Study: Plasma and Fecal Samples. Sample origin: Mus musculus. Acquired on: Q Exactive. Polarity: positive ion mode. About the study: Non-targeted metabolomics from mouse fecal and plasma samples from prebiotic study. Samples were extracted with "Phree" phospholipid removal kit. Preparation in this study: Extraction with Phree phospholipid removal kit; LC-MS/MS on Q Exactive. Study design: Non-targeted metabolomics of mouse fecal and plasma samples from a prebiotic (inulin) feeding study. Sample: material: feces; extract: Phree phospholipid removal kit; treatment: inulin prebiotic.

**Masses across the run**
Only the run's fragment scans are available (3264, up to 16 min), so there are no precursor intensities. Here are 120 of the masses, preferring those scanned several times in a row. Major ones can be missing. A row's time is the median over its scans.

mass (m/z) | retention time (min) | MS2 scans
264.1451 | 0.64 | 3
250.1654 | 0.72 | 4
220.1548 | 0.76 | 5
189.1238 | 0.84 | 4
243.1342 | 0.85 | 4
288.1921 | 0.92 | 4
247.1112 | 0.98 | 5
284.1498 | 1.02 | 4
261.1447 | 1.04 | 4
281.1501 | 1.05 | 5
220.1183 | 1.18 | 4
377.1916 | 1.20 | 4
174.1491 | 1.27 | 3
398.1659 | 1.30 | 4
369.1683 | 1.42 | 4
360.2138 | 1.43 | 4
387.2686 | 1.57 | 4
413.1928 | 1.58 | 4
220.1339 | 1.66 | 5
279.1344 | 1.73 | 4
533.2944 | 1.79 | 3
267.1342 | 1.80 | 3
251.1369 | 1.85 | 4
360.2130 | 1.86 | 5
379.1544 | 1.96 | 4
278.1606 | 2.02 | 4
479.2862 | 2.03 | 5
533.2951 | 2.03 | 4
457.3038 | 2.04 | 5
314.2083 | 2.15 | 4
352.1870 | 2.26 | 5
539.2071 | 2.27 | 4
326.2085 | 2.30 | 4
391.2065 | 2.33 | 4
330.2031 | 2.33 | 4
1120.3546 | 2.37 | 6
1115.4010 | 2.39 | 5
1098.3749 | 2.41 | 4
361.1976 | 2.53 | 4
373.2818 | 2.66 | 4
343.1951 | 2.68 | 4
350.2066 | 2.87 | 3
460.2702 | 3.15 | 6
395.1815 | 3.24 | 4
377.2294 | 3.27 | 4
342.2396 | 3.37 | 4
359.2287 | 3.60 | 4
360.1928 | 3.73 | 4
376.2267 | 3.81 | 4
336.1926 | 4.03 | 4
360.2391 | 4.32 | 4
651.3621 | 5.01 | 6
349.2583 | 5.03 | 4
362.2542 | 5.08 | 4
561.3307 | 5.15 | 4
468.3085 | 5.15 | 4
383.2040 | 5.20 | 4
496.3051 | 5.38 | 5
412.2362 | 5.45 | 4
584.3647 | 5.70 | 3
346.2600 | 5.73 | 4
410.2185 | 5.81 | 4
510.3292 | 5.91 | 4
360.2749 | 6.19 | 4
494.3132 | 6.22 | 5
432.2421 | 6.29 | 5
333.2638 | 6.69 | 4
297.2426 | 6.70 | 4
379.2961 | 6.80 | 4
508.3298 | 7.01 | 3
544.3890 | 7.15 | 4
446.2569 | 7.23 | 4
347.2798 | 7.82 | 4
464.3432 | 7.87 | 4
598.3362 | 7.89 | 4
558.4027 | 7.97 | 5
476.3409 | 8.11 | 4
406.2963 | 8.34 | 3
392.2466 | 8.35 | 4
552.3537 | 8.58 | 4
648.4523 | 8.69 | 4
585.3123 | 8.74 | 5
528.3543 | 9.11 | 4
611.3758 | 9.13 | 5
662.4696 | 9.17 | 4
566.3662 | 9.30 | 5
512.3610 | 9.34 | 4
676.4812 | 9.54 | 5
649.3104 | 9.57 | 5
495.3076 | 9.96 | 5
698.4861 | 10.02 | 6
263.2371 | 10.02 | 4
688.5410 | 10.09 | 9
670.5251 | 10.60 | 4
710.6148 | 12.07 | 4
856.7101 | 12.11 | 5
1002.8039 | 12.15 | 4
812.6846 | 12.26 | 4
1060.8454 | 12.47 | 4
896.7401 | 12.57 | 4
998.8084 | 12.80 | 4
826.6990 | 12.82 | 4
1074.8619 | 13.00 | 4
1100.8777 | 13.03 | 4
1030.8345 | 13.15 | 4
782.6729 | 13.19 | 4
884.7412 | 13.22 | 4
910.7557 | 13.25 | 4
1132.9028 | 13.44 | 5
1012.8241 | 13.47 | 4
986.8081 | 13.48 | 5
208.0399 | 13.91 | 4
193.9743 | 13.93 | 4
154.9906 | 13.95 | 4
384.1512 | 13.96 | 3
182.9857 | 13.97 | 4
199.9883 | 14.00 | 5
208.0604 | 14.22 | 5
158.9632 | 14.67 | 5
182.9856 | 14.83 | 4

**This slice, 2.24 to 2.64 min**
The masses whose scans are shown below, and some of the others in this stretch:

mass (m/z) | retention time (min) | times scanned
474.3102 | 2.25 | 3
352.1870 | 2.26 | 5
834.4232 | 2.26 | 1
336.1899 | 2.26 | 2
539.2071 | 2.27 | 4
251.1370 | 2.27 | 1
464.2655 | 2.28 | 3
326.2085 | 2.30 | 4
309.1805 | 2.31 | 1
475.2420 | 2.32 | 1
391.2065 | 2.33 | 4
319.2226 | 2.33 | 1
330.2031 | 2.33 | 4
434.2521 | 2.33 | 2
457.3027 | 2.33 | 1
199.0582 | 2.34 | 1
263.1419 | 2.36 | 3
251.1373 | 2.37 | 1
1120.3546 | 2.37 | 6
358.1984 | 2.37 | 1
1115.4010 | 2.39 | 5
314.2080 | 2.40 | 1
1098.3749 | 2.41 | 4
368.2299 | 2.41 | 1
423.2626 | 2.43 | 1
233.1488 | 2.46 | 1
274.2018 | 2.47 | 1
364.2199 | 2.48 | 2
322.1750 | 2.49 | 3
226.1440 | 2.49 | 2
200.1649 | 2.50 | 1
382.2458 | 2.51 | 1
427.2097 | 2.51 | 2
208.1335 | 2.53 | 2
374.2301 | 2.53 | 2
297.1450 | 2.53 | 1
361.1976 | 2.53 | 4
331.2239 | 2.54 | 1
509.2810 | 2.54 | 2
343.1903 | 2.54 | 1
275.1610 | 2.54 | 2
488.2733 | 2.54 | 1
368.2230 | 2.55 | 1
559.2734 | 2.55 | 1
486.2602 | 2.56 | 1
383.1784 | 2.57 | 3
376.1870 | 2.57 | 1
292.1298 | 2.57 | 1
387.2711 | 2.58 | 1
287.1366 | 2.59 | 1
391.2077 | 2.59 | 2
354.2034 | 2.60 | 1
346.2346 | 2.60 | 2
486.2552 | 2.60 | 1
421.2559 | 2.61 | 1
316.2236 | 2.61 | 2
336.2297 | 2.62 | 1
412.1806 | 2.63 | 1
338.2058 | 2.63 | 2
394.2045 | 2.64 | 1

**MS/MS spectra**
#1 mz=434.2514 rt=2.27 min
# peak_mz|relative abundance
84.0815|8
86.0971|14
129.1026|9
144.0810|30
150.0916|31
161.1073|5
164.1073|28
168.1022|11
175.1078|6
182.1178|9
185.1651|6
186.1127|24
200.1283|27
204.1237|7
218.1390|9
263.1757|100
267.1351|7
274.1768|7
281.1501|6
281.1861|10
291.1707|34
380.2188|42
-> Precursor loses 3 H2O to 380.2188. Small ions: 161.1073 C10H13N2+, 144.0810 C10H10N+, 86.0971 C5H12N+, 84.0815 C5H10N+. No confident formula. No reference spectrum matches.

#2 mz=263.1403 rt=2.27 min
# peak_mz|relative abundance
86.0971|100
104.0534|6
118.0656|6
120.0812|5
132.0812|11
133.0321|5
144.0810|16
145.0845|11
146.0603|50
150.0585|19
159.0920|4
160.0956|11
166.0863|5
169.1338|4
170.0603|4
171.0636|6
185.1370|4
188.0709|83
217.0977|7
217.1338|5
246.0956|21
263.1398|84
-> Likely formula C14H18N2O3 ([M+H]+, ion C14H19N2O3+). Confidence 0.76.
Annotated peaks:
  m/z 263.1398 C14H19N2O3+ precursor
  m/z 217.1338 C13H17N2O+ loss of CH2O2
  m/z 217.0977 C12H13N2O2+ loss of C2H6O
  m/z 188.0709 C11H10NO2+ loss of C3H9NO
  m/z 166.0863 C9H12NO2+ loss of C5H7NO
  m/z 146.0603 C9H8NO+
  m/z 144.0810 C10H10N+
  m/z 132.0812 C9H10N+
  m/z 120.0812 C8H10N+
  m/z 118.0656 C8H8N+
  m/z 86.0971 C5H12N+

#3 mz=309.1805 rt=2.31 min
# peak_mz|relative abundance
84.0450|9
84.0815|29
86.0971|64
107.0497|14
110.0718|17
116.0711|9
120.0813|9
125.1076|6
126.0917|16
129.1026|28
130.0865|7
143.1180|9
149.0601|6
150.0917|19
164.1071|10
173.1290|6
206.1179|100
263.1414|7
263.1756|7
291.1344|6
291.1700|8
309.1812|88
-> Formula only (level 4): ion C16H25N2O4+; adduct uncertain.
Annotated peaks:
  m/z 309.1812 C16H25N2O4+ precursor
  m/z 291.1700 C16H23N2O3+ loss of H2O
  m/z 263.1756 C15H23N2O2+ loss of CH2O2
  m/z 206.1179 C12H16NO2+
  m/z 173.1290 C8H17N2O2+
  m/z 164.1071 C10H14NO+
  m/z 150.0917 C9H12NO+
  m/z 149.0601 C9H9O2+
  m/z 143.1180 C7H15N2O+
  m/z 130.0865 C6H12NO2+
  m/z 129.1026 C6H13N2O+
  m/z 126.0917 C7H12NO+
  m/z 125.1076 C7H13N2+
  m/z 120.0813 C8H10N+
  m/z 116.0711 C5H10NO2+
  m/z 107.0497 C7H7O+
  m/z 86.0971 C5H12N+
  m/z 84.0815 C5H10N+
  m/z 84.0450 C4H6NO+

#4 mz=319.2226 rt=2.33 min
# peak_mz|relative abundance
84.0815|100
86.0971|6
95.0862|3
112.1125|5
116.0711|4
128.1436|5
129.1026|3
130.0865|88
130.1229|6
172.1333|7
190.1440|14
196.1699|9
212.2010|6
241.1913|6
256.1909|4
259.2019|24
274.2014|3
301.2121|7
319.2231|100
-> Likely formula C15H30N2O5 ([M+H]+, ion C15H31N2O5+). Confidence 0.99. Likely class: Carboxylic acids and derivatives.
Annotated peaks:
  m/z 319.2231 C15H31N2O5+ precursor
  m/z 301.2121 C15H29N2O4+ loss of H2O
  m/z 259.2019 C13H27N2O3+ loss of C2H4O2
  m/z 241.1913 C13H25N2O2+ loss of C2H6O3
  m/z 212.2010 C13H26NO+
  m/z 196.1699 C12H22NO+
  m/z 190.1440 C9H20NO3+
  m/z 172.1333 C9H18NO2+
  m/z 130.1229 C7H16NO+
  m/z 130.0865 C6H12NO2+
  m/z 128.1436 C8H18N+
  m/z 112.1125 C7H14N+
  m/z 86.0971 C5H12N+
  m/z 84.0815 C5H10N+

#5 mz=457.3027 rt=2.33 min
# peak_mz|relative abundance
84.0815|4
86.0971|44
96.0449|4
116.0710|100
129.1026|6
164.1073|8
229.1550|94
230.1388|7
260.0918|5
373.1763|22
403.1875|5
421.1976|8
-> The ion is C22H41N4O6+. Confidence 0.98. Likely class: Carboxylic acids and derivatives.
Annotated peaks:
  m/z 230.1388 C11H20NO4+
  m/z 229.1550 C11H21N2O3+
  m/z 164.1073 C10H14NO+
  m/z 129.1026 C6H13N2O+
  m/z 116.0710 C5H10NO2+
  m/z 86.0971 C5H12N+

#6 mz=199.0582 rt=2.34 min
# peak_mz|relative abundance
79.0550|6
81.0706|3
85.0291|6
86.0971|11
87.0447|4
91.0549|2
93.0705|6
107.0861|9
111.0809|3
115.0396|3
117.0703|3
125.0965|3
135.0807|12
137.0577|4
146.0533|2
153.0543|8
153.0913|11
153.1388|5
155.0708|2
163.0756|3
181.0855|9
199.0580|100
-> Small ions: 115.0396 C5H7O3+, 87.0447 C4H7O2+, 85.0291 C4H5O2+. No confident formula. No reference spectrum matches.

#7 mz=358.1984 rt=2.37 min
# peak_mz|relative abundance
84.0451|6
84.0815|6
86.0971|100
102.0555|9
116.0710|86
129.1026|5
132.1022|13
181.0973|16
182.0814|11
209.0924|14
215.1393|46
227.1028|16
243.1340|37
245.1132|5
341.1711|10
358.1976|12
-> Likely formula C16H27N3O6 ([M+H]+, ion C16H28N3O6+). Confidence 0.98.
Ranked candidates for C16H27N3O6 [M+H]+:
  Glu-Ile-Pro, CCC(C)C(NC(=O)C(N)CCC(=O)O)C(=O)N1CCCC1C(=O)O (5%)
  Glu-Leu-Pro, CC(C)CC(NC(=O)C(N)CCC(=O)O)C(=O)N1CCCC1C(=O)O (5%)
  Ile-Glu-Pro, CCC(C)C(N)C(=O)NC(CCC(=O)O)C(=O)N1CCCC1C(=O)O (4%)
  Leu-Glu-Pro, CC(C)CC(N)C(=O)NC(CCC(=O)O)C(=O)N1CCCC1C(=O)O (4%)
  not listed (82%)
Annotated peaks:
  m/z 358.1976 C16H28N3O6+ precursor
  m/z 341.1711 C16H25N2O6+ loss of NH3
  m/z 245.1132 C10H17N2O5+
  m/z 243.1340 C11H19N2O4+
  m/z 227.1028 C10H15N2O4+
  m/z 215.1393 C10H19N2O3+
  m/z 209.0924 C10H13N2O3+
  m/z 182.0814 C9H12NO3+
  m/z 181.0973 C9H13N2O2+
  m/z 132.1022 C6H14NO2+
  m/z 129.1026 C6H13N2O+
  m/z 116.0710 C5H10NO2+
  m/z 102.0555 C4H8NO2+
  m/z 86.0971 C5H12N+
  m/z 84.0815 C5H10N+
  m/z 84.0451 C4H6NO+

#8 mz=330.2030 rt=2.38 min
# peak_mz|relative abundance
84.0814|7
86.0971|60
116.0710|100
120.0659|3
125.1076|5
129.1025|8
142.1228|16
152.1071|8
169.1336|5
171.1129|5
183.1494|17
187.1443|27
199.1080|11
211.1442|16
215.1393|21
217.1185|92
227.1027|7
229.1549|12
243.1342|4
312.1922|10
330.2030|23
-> [M+H]+ of C15H27N3O5; a weak lead is Ile-Thr-Pro, CCC(C)C(N)C(=O)NC(C(=O)N1CCCC1C(=O)O)C(C)O or something close to it. Confidence 0.53. Likely class: Carboxylic acids and derivatives.
Ranked candidates for C15H27N3O5 [M+H]+:
  Ile-Thr-Pro, CCC(C)C(N)C(=O)NC(C(=O)N1CCCC1C(=O)O)C(C)O (25%)
  Leu-Thr-Pro, CC(C)CC(N)C(=O)NC(C(=O)N1CCCC1C(=O)O)C(C)O (13%)
  not listed (62%)
Annotated peaks:
  m/z 330.2030 C15H28N3O5+ precursor
  m/z 312.1922 C15H26N3O4+ loss of H2O
  m/z 229.1549 C11H21N2O3+
  m/z 227.1027 C10H15N2O4+
  m/z 217.1185 C9H17N2O4+
  m/z 215.1393 C10H19N2O3+
  m/z 211.1442 C11H19N2O2+
  m/z 199.1080 C9H15N2O3+
  m/z 187.1443 C9H19N2O2+
  m/z 183.1494 C10H19N2O+
  m/z 171.1129 C8H15N2O2+
  m/z 169.1336 C9H17N2O+
  m/z 152.1071 C9H14NO+
  m/z 142.1228 C8H16NO+
  m/z 129.1025 C6H13N2O+
  m/z 125.1076 C7H13N2+
  m/z 116.0710 C5H10NO2+
  m/z 86.0971 C5H12N+
  m/z 84.0814 C5H10N+

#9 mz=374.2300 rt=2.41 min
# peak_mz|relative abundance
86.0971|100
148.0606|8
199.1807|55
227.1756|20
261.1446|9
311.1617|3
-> [M+H]+ of C17H31N3O6; a weak lead is Ile-Ile-Glu, CCC(C)C(N)C(=O)NC(C(=O)NC(CCC(=O)O)C(=O)O)C(C)CC or something close to it. Confidence 0.51.
Ranked candidates for C17H31N3O6 [M+H]+:
  Ile-Ile-Glu, CCC(C)C(N)C(=O)NC(C(=O)NC(CCC(=O)O)C(=O)O)C(C)CC (16%)
  Leu-Leu-Glu, CC(C)CC(N)C(=O)NC(CC(C)C)C(=O)NC(CCC(=O)O)C(=O)O (10%)
  Ile-Leu-Glu, CCC(C)C(N)C(=O)NC(CC(C)C)C(=O)NC(CCC(=O)O)C(=O)O (7%)
  Leu-Ile-Glu, CCC(C)C(NC(=O)C(N)CC(C)C)C(=O)NC(CCC(=O)O)C(=O)O (5%)
  not listed (62%)
Annotated peaks:
  m/z 261.1446 C11H21N2O5+
  m/z 227.1756 C12H23N2O2+
  m/z 199.1807 C11H23N2O+
  m/z 148.0606 C5H10NO4+
  m/z 86.0971 C5H12N+

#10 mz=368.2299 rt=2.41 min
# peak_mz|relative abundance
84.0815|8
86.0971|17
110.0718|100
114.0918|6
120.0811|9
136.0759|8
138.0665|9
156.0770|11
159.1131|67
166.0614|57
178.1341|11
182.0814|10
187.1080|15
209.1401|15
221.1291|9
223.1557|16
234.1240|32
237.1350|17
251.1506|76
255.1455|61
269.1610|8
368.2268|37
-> [M+H]+ of C17H29N5O4; a weak lead is CCC(C)C(N)C(=O)NC(Cc1cnc[nH]1)C(=O)NC(C(=O)O)C(C)C or something close to it. Confidence 0.50. Likely class: Polypeptides.
Annotated peaks:
  m/z 368.2268 C17H30N5O4+ precursor
  m/z 269.1610 C12H21N4O3+ loss of C5H9NO
  m/z 255.1455 C11H19N4O3+
  m/z 251.1506 C12H19N4O2+
  m/z 237.1350 C11H17N4O2+
  m/z 234.1240 C12H16N3O2+
  m/z 223.1557 C11H19N4O+
  m/z 221.1291 C12H17N2O2+
  m/z 209.1401 C10H17N4O+
  m/z 187.1080 C8H15N2O3+
  m/z 182.0814 C9H12NO3+
  m/z 178.1341 C10H16N3+
  m/z 166.0614 C7H8N3O2+
  m/z 159.1131 C7H15N2O2+
  m/z 156.0770 C6H10N3O2+
  m/z 138.0665 C6H8N3O+
  m/z 136.0759 C8H10NO+
  m/z 120.0811 C8H10N+
  m/z 114.0918 C6H12NO+
  m/z 110.0718 C5H8N3+
  m/z 86.0971 C5H12N+
  m/z 84.0815 C5H10N+

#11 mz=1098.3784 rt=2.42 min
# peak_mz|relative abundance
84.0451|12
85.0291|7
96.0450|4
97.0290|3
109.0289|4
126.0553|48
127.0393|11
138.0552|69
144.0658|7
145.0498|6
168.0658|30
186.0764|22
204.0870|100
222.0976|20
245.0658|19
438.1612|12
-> Small ions: 144.0658 C6H10NO3+, 85.0291 C4H5O2+, 84.0451 C4H6NO+. No confident formula. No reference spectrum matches.

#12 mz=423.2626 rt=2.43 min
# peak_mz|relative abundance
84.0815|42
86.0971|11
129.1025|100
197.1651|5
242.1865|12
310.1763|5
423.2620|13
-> [M+H]+ of C21H34N4O5; a weak lead is Lys-Leu-Tyr, CC(C)CC(NC(=O)C(N)CCCCN)C(=O)NC(Cc1ccc(O)cc1)C(=O)O or something close to it. Confidence 0.53.
Ranked candidates for C21H34N4O5 [M+H]+:
  Lys-Leu-Tyr, CC(C)CC(NC(=O)C(N)CCCCN)C(=O)NC(Cc1ccc(O)cc1)C(=O)O (24%)
  Lys-Ile-Tyr, CCC(C)C(NC(=O)C(N)CCCCN)C(=O)NC(Cc1ccc(O)cc1)C(=O)O (13%)
  Leu-Lys-Tyr, CC(C)CC(N)C(=O)NC(CCCCN)C(=O)NC(Cc1ccc(O)cc1)C(=O)O (11%)
  not listed (52%)
Annotated peaks:
  m/z 423.2620 C21H35N4O5+ precursor
  m/z 310.1763 C15H24N3O4+
  m/z 242.1865 C12H24N3O2+
  m/z 197.1651 C11H21N2O+
  m/z 129.1025 C6H13N2O+
  m/z 86.0971 C5H12N+
  m/z 84.0815 C5H10N+

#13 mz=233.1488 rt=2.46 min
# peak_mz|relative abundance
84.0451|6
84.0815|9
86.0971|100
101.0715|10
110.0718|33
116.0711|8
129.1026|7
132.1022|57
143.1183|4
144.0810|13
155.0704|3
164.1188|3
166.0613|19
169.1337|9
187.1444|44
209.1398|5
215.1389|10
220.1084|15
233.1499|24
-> Likely formula C10H20N2O4 ([M+H]+, ion C10H21N2O4+). Confidence 0.96. Likely class: Carboxylic acids and derivatives.
Ranked candidates for C10H20N2O4 [M+H]+:
  Threonylleucine, CC(C)CC(NC(=O)C(N)C(C)O)C(=O)O (6%)
  Thr-Ile, CCC(C)C(NC(=O)C(N)C(C)O)C(=O)O (4%)
  not listed (90%)
Annotated peaks:
  m/z 233.1499 C10H21N2O4+ precursor
  m/z 215.1389 C10H19N2O3+ loss of H2O
  m/z 187.1444 C9H19N2O2+ loss of CH2O2
  m/z 169.1337 C9H17N2O+ loss of CH2O2 + H2O
  m/z 144.0810 C10H10N+
  m/z 132.1022 C6H14NO2+
  m/z 129.1026 C6H13N2O+
  m/z 116.0711 C5H10NO2+
  m/z 101.0715 C4H9N2O+
  m/z 86.0971 C5H12N+
  m/z 84.0815 C5H10N+
  m/z 84.0451 C4H6NO+

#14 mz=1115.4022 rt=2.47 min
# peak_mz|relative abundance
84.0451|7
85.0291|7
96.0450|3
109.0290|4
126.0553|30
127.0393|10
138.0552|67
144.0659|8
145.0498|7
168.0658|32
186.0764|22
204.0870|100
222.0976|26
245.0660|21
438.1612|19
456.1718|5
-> Small ions: 144.0659 C6H10NO3+, 85.0291 C4H5O2+, 84.0451 C4H6NO+. No confident formula. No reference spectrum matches.

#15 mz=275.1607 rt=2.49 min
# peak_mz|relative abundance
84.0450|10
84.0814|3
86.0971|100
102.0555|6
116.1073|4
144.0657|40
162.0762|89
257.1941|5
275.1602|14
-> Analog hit: Leu-Glu | CC(C)CC(N)C(=O)NC(CCC(=O)O)C(=O)O | [M+H]+ | delta +14.0157 | +CH2. Ion C12H23N2O5+, neutral C12H22N2O5. Reads as one more CH2 (methylated form or homolog). The formula is firmer than the structure.
Annotated peaks:
  m/z 275.1602 C12H23N2O5+ precursor
  m/z 162.0762 C6H12NO4+
  m/z 144.0657 C6H10NO3+
  m/z 102.0555 C4H8NO2+
  m/z 86.0971 C5H12N+
  m/z 84.0814 C5H10N+
  m/z 84.0450 C4H6NO+

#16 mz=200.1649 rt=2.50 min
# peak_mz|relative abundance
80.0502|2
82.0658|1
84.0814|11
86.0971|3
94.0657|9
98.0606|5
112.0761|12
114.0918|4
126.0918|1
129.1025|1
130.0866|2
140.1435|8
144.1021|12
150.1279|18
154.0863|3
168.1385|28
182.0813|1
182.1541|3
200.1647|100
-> The ion is C11H22NO2+. Confidence 0.99.
Annotated peaks:
  m/z 200.1647 C11H22NO2+ precursor
  m/z 182.1541 C11H20NO+ loss of H2O
  m/z 168.1385 C10H18NO+ loss of CH4O
  m/z 150.1279 C10H16N+
  m/z 144.1021 C7H14NO2+ loss of C4H8
  m/z 140.1435 C9H18N+ loss of C2H4O2
  m/z 130.0866 C6H12NO2+ loss of C5H10
  m/z 126.0918 C7H12NO+ loss of C4H10O
  m/z 114.0918 C6H12NO+ loss of C5H10O
  m/z 112.0761 C6H10NO+ loss of C5H12O
  m/z 98.0606 C5H8NO+
  m/z 94.0657 C6H8N+
  m/z 86.0971 C5H12N+
  m/z 84.0814 C5H10N+
  m/z 80.0502 C5H6N+

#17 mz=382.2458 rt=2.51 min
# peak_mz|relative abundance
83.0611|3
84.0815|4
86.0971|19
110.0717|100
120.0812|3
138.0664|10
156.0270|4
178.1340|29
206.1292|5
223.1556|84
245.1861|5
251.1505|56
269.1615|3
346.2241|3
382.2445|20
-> Likely formula C18H31N5O4 ([M+H]+, ion C18H32N5O4+). Confidence 0.96. Likely class: Polypeptides.
Ranked candidates for C18H31N5O4 [M+H]+:
  CC(C)CC(N)C(=O)NC(Cc1cnc[nH]1)C(=O)NC(CC(C)C)C(=O)O (15%)
  CCC(C)C(NC(=O)C(Cc1cnc[nH]1)NC(=O)C(N)CC(C)C)C(=O)O (9%)
  CCC(C)C(N)C(=O)NC(Cc1cnc[nH]1)C(=O)NC(CC(C)C)C(=O)O (5%)
  CCC(C)C(N)C(=O)NC(Cc1cnc[nH]1)C(=O)NC(C(=O)O)C(C)CC (4%)
  not listed (67%)
Annotated peaks:
  m/z 382.2445 C18H32N5O4+ precursor
  m/z 251.1505 C12H19N4O2+
  m/z 245.1861 C12H25N2O3+
  m/z 223.1556 C11H19N4O+
  m/z 206.1292 C11H16N3O+
  m/z 178.1340 C10H16N3+
  m/z 138.0664 C6H8N3O+
  m/z 110.0717 C5H8N3+
  m/z 86.0971 C5H12N+
  m/z 84.0815 C5H10N+

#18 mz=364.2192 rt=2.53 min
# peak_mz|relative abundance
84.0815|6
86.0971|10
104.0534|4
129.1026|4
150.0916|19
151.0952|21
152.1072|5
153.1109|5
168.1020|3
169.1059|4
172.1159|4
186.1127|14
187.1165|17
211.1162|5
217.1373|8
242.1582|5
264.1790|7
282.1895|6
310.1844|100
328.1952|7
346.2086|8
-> Small ions: 86.0971 C5H12N+, 84.0815 C5H10N+. No confident formula. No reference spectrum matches.

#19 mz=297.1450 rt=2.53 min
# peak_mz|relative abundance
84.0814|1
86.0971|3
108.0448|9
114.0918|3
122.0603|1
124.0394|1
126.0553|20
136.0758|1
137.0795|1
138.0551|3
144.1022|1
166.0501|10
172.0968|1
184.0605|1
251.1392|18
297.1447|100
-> The ion is C14H21N2O5+. Confidence 0.99. Likely class: Carboxylic acids and derivatives.
Annotated peaks:
  m/z 297.1447 C14H21N2O5+ precursor
  m/z 251.1392 C13H19N2O3+ loss of CH2O2
  m/z 184.0605 C8H10NO4+
  m/z 166.0501 C8H8NO3+
  m/z 144.1022 C7H14NO2+
  m/z 138.0551 C7H8NO2+
  m/z 136.0758 C8H10NO+
  m/z 126.0553 C6H8NO2+
  m/z 122.0603 C7H8NO+
  m/z 114.0918 C6H12NO+
  m/z 108.0448 C6H6NO+
  m/z 86.0971 C5H12N+
  m/z 84.0814 C5H10N+

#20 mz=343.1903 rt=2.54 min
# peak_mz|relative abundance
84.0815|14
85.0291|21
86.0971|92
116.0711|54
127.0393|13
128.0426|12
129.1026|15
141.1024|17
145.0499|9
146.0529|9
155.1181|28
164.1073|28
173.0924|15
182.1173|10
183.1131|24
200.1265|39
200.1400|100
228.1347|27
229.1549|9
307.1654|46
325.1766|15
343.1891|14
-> Small ions: 116.0711 C5H10NO2+, 86.0971 C5H12N+, 85.0291 C4H5O2+, 84.0815 C5H10N+. No confident formula. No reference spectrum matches.

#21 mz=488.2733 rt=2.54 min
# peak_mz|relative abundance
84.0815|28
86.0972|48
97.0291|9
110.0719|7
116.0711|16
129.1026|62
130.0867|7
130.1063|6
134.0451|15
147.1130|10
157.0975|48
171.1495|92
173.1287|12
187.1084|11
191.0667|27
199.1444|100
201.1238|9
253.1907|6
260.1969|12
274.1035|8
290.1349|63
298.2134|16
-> Small ions: 147.1130 C6H15N2O2+, 116.0711 C5H10NO2+, 97.0291 C5H5O2+, 86.0972 C5H12N+, 84.0815 C5H10N+. No confident formula. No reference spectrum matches.

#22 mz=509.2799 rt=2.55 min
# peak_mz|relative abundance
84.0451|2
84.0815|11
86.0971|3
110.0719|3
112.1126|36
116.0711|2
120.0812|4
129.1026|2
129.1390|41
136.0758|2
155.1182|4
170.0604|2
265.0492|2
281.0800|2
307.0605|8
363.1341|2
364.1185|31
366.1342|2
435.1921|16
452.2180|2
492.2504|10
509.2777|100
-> Small ions: 129.1390 C7H17N2+, 120.0812 C8H10N+, 112.1126 C7H14N+, 86.0971 C5H12N+, 84.0815 C5H10N+. No confident formula. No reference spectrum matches.

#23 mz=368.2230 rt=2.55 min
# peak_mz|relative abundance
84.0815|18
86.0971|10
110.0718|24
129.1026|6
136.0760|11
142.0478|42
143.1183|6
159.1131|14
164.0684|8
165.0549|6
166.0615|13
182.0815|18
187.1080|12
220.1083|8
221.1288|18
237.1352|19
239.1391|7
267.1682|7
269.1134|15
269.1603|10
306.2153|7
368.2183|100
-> Small ions: 86.0971 C5H12N+, 84.0815 C5H10N+. No confident formula. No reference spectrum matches.

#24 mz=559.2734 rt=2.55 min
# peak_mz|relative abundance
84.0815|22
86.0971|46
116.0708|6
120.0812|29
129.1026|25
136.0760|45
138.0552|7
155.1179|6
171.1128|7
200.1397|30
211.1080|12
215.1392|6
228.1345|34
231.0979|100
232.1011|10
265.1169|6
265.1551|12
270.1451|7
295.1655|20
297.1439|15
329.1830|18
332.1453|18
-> Small ions: 120.0812 C8H10N+, 116.0708 C5H10NO2+, 86.0971 C5H12N+, 84.0815 C5H10N+. No confident formula. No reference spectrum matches.

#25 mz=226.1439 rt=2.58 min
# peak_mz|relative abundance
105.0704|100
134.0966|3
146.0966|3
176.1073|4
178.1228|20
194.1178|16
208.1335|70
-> Likely formula C12H19NO3 ([M+H]+, ion C12H20NO3+). Confidence 0.99. Likely class: Benzene and substituted derivatives.
Annotated peaks:
  m/z 208.1335 C12H18NO2+ loss of H2O
  m/z 194.1178 C11H16NO2+ loss of CH4O
  m/z 178.1228 C11H16NO+ loss of CH4O2
  m/z 105.0704 C8H9+

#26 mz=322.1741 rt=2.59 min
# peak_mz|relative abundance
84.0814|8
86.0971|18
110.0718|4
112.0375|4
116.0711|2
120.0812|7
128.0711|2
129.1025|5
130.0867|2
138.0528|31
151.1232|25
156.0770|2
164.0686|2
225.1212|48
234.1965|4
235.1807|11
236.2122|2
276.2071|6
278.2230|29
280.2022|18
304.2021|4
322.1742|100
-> Likely formula C14H25N3O4 ([M+Na]+, ion C14H25N3NaO4+). Confidence 0.90.
Annotated peaks:
  m/z 322.1742 C14H25N3NaO4+ precursor
  m/z 235.1807 C14H23N2O+ loss of H2NNaO3
  m/z 225.1212 C9H18N2NaO3+ loss of C5H7NO
  m/z 164.0686 C7H11NNaO2+
  m/z 156.0770 C6H10N3O2+
  m/z 151.1232 C9H15N2+
  m/z 138.0528 C5H9NNaO2+
  m/z 130.0867 C6H12NO2+
  m/z 129.1025 C6H13N2O+
  m/z 128.0711 C6H10NO2+
  m/z 120.0812 C8H10N+
  m/z 116.0711 C5H10NO2+
  m/z 112.0375 C3H7NNaO2+
  m/z 110.0718 C5H8N3+
  m/z 86.0971 C5H12N+
  m/z 84.0814 C5H10N+

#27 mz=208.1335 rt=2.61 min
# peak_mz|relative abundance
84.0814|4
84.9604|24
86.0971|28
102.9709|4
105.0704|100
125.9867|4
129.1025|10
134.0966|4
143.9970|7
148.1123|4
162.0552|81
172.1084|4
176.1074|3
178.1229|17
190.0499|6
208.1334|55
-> Comes out with scan 25, and together they fit one molecule, C12H19NO3, as [M+H]+ there and [M+H-H2O]+ here. The ion is then C12H18NO2+.
Annotated peaks:
  m/z 208.1334 C12H18NO2+ precursor
  m/z 178.1229 C11H16NO+ loss of CH2O
  m/z 148.1123 C10H14N+ loss of C2H4O2
  m/z 134.0966 C9H12N+ loss of C3H6O2
  m/z 105.0704 C8H9+
  m/z 86.0971 C5H12N+
  m/z 84.0814 C5H10N+

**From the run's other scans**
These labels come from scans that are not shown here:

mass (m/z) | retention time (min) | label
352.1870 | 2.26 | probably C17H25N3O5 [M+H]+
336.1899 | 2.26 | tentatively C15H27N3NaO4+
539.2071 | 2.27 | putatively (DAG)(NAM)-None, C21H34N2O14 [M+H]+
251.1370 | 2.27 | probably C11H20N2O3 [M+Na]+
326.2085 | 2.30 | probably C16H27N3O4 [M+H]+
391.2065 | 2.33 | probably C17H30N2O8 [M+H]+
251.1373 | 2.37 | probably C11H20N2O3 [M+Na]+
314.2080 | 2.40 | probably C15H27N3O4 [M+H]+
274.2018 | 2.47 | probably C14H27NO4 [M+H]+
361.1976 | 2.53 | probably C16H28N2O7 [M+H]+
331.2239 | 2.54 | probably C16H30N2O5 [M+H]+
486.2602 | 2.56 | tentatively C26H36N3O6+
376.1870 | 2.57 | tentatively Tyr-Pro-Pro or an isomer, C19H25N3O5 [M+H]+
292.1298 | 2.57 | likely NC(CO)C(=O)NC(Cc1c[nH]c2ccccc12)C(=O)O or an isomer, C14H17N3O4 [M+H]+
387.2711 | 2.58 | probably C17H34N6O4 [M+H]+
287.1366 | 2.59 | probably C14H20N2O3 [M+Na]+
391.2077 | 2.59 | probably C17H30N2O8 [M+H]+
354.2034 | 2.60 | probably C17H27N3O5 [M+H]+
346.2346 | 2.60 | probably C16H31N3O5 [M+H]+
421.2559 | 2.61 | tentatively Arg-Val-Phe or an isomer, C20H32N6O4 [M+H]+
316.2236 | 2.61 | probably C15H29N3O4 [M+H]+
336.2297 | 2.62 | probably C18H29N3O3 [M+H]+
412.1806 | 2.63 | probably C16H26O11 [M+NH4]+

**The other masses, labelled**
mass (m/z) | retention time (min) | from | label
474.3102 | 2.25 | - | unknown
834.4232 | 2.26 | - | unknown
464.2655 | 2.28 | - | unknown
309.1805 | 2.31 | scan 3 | C16H25N2O4+
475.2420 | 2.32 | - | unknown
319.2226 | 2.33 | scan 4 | probably C15H30N2O5 [M+H]+
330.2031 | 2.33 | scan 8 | tentatively Ile-Thr-Pro or an isomer, C15H27N3O5 [M+H]+
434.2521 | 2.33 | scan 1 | unknown
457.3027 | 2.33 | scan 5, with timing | probably [2M+H]+ of the molecule that gives 251.1370 (C11H20N2O3)
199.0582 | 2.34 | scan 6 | unknown
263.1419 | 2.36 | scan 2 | probably C14H18N2O3 [M+H]+
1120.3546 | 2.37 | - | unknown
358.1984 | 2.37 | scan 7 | probably C16H27N3O6 [M+H]+
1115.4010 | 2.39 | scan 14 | unknown
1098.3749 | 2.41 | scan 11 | unknown
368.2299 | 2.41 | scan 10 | tentatively CCC(C)C(N)C(=O)NC(Cc1cnc[nH]1)C(=O)NC(C(=O)O)C(C)C or an isomer, C17H29N5O4 [M+H]+
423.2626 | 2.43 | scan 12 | tentatively Lys-Leu-Tyr or an isomer, C21H34N4O5 [M+H]+
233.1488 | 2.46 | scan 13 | probably C10H20N2O4 [M+H]+
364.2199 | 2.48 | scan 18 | unknown
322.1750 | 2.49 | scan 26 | probably C14H25N3O4 [M+Na]+
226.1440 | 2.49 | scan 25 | probably C12H19NO3 [M+H]+
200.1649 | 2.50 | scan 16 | C11H22NO2+
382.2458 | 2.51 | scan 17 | probably C18H31N5O4 [M+H]+
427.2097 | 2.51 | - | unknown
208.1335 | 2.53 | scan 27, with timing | probably [M+H-H2O]+ of the molecule that gives 226.1440 (C12H19NO3)
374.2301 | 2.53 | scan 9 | tentatively Ile-Ile-Glu or an isomer, C17H31N3O6 [M+H]+
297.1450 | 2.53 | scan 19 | C14H21N2O5+
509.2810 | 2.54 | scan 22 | unknown
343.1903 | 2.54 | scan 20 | unknown
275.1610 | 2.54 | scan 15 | probably C12H22N2O5 [M+H]+
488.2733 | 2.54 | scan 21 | unknown
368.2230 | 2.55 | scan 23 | unknown
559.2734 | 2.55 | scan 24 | unknown
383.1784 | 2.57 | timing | probably [M+Na]+ of the molecule that gives 361.1976 (C16H28N2O7)
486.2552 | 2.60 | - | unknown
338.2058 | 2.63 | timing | probably [M+Na]+ of the molecule that gives 316.2236 (C15H29N3O4)
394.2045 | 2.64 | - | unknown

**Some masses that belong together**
- At 2.27 min, 2 masses probably come from one molecule, C11H20N2O3: 251.1370 [M+Na]+ and 457.3027 [2M+H]+.
- At 2.49 min, 2 masses probably come from one molecule, C12H19NO3: 226.1440 [M+H]+ and 208.1335 [M+H-H2O]+.
- At 2.53 min, 2 masses probably come from one molecule, C16H28N2O7: 361.1976 [M+H]+ and 383.1784 [M+Na]+.
- At 2.61 min, 2 masses probably come from one molecule, C15H29N3O4: 316.2236 [M+H]+ and 338.2058 [M+Na]+.